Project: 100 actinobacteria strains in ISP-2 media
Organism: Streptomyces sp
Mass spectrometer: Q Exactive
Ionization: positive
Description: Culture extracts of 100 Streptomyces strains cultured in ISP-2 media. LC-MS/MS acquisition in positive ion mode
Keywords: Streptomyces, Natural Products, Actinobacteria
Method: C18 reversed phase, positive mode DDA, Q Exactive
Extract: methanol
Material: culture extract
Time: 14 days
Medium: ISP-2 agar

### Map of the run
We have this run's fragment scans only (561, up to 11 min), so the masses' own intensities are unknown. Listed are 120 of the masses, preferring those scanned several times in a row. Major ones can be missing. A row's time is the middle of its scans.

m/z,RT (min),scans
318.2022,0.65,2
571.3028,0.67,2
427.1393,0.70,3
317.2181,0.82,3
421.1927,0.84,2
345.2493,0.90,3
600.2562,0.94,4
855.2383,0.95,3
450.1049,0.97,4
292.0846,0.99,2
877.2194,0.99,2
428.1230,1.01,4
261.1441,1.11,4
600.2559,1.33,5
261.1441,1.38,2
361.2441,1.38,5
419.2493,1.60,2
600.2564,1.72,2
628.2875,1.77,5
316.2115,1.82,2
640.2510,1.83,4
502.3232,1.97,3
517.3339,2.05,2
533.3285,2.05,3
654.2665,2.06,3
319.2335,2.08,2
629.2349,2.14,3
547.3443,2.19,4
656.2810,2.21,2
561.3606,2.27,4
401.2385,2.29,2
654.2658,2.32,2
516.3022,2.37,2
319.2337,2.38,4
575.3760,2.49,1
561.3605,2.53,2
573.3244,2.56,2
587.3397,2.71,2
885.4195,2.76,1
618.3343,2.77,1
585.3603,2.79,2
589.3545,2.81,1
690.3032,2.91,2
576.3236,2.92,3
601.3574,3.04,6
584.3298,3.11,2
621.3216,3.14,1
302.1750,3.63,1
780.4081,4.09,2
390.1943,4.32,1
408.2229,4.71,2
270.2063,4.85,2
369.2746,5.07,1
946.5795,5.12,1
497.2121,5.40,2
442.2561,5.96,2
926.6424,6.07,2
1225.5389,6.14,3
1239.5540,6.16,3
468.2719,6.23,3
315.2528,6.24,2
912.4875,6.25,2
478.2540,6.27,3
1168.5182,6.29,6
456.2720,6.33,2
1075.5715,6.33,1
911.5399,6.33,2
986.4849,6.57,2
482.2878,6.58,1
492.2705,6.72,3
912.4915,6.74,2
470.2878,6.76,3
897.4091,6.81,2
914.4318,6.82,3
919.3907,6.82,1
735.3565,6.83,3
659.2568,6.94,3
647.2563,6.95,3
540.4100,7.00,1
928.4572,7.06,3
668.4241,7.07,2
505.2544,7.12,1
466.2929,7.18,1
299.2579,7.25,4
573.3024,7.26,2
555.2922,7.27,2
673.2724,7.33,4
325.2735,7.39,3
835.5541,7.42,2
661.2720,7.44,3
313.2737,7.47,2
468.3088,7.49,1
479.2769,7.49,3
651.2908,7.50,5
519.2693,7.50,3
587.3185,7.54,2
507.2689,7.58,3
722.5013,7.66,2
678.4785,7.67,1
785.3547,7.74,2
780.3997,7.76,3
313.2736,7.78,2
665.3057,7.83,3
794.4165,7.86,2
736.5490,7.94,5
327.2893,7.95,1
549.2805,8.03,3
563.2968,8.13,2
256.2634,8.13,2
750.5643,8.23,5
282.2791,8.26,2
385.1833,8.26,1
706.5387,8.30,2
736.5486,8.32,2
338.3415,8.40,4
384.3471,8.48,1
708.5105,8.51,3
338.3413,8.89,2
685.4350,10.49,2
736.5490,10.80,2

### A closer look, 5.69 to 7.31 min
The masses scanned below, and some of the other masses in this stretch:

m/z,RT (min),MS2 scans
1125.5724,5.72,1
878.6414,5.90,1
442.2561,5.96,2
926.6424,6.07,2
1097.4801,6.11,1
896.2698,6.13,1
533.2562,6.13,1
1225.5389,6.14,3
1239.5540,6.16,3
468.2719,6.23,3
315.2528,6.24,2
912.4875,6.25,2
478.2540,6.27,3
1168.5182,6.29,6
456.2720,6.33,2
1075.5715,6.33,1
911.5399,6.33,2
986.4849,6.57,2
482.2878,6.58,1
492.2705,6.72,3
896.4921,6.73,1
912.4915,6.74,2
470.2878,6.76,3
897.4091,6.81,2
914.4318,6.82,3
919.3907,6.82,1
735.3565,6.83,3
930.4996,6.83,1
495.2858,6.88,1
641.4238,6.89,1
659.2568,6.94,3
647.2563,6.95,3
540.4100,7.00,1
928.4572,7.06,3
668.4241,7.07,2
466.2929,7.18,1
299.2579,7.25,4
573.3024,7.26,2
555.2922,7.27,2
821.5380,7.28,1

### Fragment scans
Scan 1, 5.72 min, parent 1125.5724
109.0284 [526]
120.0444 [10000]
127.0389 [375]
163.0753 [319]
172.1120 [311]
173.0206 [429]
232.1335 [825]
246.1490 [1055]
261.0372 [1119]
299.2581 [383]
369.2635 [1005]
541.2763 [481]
Tentative composition C59H85N2O19+.
Ranked candidates: CC1C=CC=CC=CC=CC=CC=CC=CC(OC2OC(C)C(O)C(N)C2O)CC(O)C(C(=O)O)C(O)CC(=O)CC(O)C(O)C(O)CC(O)CC(=O)CCCC(=O)CC(=O)OC1C(C)CC(C)C(O)CC(=O)c1ccc(N)cc1 as [M+H]+ 0.14; CC1C=CC=CC=CC=CC=CC=CC=CC(OC2OC(C)C(O)C(=O)C2O)CC2OC(O)(CC(O)CC(O)CC(O)CC(=O)CCCC(=O)CC(=O)OC1C(C)CC(C)C(O)CC(=O)c1ccc(N)cc1)CC(O)C2C(=O)O as [M+NH4]+ 0.11; CC1C=CC=CC=CC=CC=CC=CC=CC(OC2OC(C)C(O)C(O)C2=O)CC2OC(O)(CC(O)CC(O)CC(O)CC(=O)CCCC(=O)CC(=O)OC1C(C)CC(C)C(O)CC(=O)c1ccc(N)cc1)CC(O)C2C(=O)O as [M+NH4]+ 0.06; none of these 0.69
Assigned peaks: 109.0284 = C6H5O2+; 120.0444 = C7H6NO+; 232.1335 = C14H18NO2+; 246.1490 = C15H20NO2+; 369.2635 = C21H37O5+

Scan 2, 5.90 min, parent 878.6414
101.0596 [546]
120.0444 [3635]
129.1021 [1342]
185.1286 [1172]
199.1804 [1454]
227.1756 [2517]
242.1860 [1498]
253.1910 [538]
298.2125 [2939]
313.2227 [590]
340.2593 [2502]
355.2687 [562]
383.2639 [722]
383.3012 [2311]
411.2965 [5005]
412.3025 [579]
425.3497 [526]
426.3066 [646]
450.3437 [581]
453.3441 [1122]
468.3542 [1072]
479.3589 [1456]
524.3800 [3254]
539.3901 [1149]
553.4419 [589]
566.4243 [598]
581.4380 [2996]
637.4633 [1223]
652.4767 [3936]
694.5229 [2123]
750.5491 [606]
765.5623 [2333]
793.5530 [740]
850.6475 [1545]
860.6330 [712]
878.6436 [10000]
Neutral losses: H2O to 860.6330, CO to 850.6475. By mass alone: 129.1021 C6H13N2O+, 101.0596 C5H9O2+.

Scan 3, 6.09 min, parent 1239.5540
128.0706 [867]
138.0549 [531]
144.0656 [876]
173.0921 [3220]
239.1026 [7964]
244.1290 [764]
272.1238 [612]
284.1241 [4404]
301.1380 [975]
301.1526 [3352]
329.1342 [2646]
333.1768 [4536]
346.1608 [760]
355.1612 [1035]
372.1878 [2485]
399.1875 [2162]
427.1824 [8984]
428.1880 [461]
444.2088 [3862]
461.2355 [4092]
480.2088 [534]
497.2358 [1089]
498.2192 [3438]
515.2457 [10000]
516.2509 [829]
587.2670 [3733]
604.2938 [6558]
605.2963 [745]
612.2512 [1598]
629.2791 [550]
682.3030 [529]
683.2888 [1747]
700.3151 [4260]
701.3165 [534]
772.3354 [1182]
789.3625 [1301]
By mass alone: 173.0921 C7H13N2O3+, 144.0656 C6H10NO3+, 138.0549 C7H8NO2+, 128.0706 C6H10NO2+.

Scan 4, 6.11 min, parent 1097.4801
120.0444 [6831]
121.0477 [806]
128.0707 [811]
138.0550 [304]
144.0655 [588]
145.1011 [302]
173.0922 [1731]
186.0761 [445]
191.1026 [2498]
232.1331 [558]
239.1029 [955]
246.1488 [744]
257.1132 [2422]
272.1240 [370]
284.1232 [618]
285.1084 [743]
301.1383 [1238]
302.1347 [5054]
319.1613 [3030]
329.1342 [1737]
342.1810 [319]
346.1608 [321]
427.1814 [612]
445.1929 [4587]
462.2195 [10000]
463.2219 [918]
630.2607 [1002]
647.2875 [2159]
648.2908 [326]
By mass alone: 173.0922 C7H13N2O3+, 144.0655 C6H10NO3+, 128.0707 C6H10NO2+.

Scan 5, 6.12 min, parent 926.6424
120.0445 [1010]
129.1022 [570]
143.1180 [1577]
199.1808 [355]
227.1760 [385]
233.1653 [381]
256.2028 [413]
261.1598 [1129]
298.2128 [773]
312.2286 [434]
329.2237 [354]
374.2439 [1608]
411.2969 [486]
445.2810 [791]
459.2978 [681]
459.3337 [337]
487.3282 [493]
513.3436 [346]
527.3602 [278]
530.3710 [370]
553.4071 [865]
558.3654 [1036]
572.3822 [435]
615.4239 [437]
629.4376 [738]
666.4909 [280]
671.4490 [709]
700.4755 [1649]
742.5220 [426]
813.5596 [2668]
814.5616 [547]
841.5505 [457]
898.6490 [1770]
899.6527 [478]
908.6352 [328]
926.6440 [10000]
Neutral losses: CO to 898.6490. By mass alone: 143.1180 C7H15N2O+, 129.1022 C6H13N2O+.

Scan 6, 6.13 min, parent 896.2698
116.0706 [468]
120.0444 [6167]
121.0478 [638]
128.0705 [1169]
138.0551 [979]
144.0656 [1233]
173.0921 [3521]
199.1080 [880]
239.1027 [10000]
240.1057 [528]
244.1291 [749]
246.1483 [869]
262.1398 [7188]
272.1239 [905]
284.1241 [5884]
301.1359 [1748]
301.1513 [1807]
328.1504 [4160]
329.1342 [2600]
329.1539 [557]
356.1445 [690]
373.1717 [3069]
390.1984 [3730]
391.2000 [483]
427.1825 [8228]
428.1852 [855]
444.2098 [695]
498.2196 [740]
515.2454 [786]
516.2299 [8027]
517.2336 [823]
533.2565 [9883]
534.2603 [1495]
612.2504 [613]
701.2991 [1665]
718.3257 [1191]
By mass alone: 173.0921 C7H13N2O3+, 144.0656 C6H10NO3+, 138.0551 C7H8NO2+, 128.0705 C6H10NO2+.

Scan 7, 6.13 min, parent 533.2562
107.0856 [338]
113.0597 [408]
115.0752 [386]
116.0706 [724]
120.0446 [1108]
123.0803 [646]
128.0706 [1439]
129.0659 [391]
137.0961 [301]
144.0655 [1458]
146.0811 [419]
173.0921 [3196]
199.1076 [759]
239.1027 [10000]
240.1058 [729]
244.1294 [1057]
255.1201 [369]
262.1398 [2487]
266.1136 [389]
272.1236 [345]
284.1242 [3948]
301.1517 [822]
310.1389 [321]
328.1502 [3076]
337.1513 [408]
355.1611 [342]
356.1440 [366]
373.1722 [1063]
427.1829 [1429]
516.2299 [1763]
C21H37N6O10+; most likely C21H36N6O10 as [M+H]+. No structure assigned.
Assigned peaks: 113.0597 = C6H9O2+; 116.0706 = C5H10NO2+; 120.0446 = C7H6NO+; 123.0803 = C8H11O+; 128.0706 = C6H10NO2+; 144.0655 = C6H10NO3+; 146.0811 = C6H12NO3+; 173.0921 = C7H13N2O3+; 199.1076 = C9H15N2O3+; 239.1027 = C11H15N2O4+; 244.1294 = C10H18N3O4+; 262.1398 = C10H20N3O5+; 284.1242 = C12H18N3O5+; 328.1502 = C14H22N3O6+; 337.1513 = C15H21N4O5+; 373.1722 = C15H25N4O7+; 427.1829 = C18H27N4O8+; 516.2299 = C21H34N5O10+ (NH3 lost)

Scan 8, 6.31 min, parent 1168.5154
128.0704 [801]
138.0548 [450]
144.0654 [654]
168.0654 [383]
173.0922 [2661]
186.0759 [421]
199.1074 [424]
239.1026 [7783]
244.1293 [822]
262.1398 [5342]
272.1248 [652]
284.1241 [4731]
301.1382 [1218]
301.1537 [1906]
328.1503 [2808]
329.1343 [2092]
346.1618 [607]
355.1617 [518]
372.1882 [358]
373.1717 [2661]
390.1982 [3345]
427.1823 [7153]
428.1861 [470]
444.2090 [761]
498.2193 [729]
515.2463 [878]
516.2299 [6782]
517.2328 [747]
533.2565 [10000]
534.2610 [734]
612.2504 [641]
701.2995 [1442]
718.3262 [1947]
By mass alone: 173.0922 C7H13N2O3+, 144.0654 C6H10NO3+, 128.0704 C6H10NO2+.

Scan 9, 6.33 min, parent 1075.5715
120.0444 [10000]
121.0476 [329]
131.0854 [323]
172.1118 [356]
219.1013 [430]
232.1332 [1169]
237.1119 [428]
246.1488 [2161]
Tentative composition C59H83N2O16+.
Assigned peaks: 120.0444 = C7H6NO+; 219.1013 = C13H15O3+; 232.1332 = C14H18NO2+; 237.1119 = C13H17O4+; 246.1488 = C15H20NO2+

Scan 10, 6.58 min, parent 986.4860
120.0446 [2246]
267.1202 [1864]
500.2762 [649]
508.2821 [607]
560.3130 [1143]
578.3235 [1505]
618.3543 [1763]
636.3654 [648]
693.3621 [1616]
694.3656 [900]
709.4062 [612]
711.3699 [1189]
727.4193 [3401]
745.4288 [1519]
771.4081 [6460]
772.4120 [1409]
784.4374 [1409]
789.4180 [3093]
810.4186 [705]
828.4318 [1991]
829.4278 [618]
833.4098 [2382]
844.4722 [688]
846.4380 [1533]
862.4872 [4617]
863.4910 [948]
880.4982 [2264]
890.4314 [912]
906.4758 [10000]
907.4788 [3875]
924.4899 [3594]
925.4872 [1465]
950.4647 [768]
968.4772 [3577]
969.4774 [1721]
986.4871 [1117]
Neutral losses: H2O to 968.4772.

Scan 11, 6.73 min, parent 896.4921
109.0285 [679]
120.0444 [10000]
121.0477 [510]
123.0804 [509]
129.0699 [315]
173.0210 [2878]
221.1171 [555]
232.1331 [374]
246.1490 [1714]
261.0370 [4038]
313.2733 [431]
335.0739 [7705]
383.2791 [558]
By mass alone: 123.0804 C8H11O+, 109.0285 C6H5O2+.

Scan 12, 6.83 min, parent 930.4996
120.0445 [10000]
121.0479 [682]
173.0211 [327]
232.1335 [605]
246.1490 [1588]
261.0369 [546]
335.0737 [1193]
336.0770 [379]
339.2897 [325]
Tentative composition C53H72NO13+.
Ranked candidates for C53H71NO13 [M+H]+: CC1C=CC=CC=CC=CC=CC=CC=CC=CC(O)C(C(=O)O)C(O)CC(=O)CC(O)CCCC(O)CC(=O)CCCC(=O)CC(=O)OC1C(C)CC(C)C(O)CC(=O)c1ccc(N)cc1 0.14; none of these 0.86
Assigned peaks: 120.0445 = C7H6NO+; 232.1335 = C14H18NO2+; 246.1490 = C15H20NO2+

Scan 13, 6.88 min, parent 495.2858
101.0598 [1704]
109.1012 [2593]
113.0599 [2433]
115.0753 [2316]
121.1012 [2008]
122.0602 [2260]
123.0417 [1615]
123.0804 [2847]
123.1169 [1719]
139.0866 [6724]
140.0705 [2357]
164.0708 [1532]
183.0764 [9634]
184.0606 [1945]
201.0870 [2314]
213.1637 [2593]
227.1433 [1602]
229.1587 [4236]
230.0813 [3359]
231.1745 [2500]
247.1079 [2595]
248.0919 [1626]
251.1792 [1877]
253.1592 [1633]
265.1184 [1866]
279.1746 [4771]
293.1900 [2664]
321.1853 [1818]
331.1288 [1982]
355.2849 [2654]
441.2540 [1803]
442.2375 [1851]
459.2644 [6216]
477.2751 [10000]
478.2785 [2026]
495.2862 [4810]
C29H39N2O5+; most likely C29H38N2O5 as [M+H]+. No structure assigned.
Assigned peaks: 101.0598 = C5H9O2+; 109.1012 = C8H13+; 113.0599 = C6H9O2+; 115.0753 = C6H11O2+; 121.1012 = C9H13+; 122.0602 = C7H8NO+; 123.0804 = C8H11O+; 123.1169 = C9H15+; 139.0866 = C7H11N2O+; 140.0705 = C7H10NO2+; 164.0708 = C9H10NO2+; 183.0764 = C8H11N2O3+; 184.0606 = C8H10NO4+; 201.0870 = C8H13N2O4+; 213.1637 = C16H21+; 227.1433 = C16H19O+; 229.1587 = C16H21O+; 230.0813 = C13H12NO3+; 231.1745 = C16H23O+; 247.1079 = C13H15N2O3+; 248.0919 = C13H14NO4+; 251.1792 = C19H23+; 253.1592 = C18H21O+; 265.1184 = C13H17N2O4+; 279.1746 = C20H23O+; 293.1900 = C21H25O+; 321.1853 = C22H25O2+; 331.1288 = C17H19N2O5+; 441.2540 = C29H33N2O2+ (3 H2O lost); 442.2375 = C29H32NO3+ (2 H2O + NH3 lost); 459.2644 = C29H35N2O3+ (2 H2O lost); 477.2751 = C29H37N2O4+ (H2O lost); 495.2862 = C29H39N2O5+ (precursor)

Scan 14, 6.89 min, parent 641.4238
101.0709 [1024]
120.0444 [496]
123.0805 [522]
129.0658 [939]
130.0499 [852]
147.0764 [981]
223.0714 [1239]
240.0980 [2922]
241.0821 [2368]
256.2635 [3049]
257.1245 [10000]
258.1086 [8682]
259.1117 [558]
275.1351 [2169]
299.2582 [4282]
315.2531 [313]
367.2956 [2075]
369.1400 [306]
Ranked ion formulas (unconfirmed): C31H57N6O8+ 0.34. By mass alone: 147.0764 C5H11N2O3+, 130.0499 C5H8NO3+, 129.0658 C5H9N2O2+, 123.0805 C8H11O+, 101.0709 C4H9N2O+.

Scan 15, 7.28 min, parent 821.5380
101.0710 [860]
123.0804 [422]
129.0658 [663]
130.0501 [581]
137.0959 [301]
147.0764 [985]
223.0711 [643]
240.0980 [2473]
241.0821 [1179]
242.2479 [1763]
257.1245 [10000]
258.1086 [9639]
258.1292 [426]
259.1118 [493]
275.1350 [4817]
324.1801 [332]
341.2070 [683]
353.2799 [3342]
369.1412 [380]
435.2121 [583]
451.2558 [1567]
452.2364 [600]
By mass alone: 147.0764 C5H11N2O3+, 130.0501 C5H8NO3+, 129.0658 C5H9N2O2+, 101.0710 C4H9N2O+.

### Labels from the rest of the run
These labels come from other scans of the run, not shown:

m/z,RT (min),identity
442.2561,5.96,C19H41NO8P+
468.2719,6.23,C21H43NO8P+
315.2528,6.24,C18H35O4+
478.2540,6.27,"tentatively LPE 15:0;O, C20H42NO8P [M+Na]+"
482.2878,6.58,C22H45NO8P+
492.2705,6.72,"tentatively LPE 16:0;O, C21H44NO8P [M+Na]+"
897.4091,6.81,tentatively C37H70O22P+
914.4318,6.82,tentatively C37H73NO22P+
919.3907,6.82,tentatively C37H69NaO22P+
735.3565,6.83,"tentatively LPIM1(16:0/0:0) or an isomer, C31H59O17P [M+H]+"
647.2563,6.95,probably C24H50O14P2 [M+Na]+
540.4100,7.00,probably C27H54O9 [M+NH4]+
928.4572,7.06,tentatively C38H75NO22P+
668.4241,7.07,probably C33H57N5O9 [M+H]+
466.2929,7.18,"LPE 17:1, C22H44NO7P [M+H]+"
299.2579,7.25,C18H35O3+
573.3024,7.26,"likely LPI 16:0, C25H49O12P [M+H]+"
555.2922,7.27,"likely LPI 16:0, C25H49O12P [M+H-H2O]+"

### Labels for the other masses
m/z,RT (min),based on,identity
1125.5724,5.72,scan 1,tentatively C59H85N2O19+
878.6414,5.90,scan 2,no label
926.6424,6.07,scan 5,no label
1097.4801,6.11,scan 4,no label
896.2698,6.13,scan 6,no label
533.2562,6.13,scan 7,probably C21H36N6O10 [M+H]+
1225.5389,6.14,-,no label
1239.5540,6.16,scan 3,no label
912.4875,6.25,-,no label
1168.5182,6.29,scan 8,no label
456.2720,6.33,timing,probably [M+H]+ of the molecule that gives 478.2540 (tentatively LPE 15:0;O)
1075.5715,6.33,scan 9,tentatively C59H83N2O16+
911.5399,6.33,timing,probably [2M+H]+ of the molecule that gives 478.2540 (tentatively LPE 15:0;O)
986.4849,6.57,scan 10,no label
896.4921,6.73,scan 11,no label
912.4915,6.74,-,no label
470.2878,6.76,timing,probably [M+H]+ of the molecule that gives 492.2705 (tentatively LPE 16:0;O)
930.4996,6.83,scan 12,tentatively C53H72NO13+
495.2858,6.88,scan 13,probably C29H38N2O5 [M+H]+
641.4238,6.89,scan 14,no label
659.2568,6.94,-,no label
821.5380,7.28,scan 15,no label

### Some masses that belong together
- At 6.27 min, 3 masses probably come from one molecule, tentatively LPE 15:0;O (C20H42NO8P): 478.2540 [M+Na]+, 456.2720 [M+H]+ and 911.5399 [2M+H]+.
- At 6.72 min, 2 masses probably come from one molecule, tentatively LPE 16:0;O (C21H44NO8P): 492.2705 [M+Na]+ and 470.2878 [M+H]+.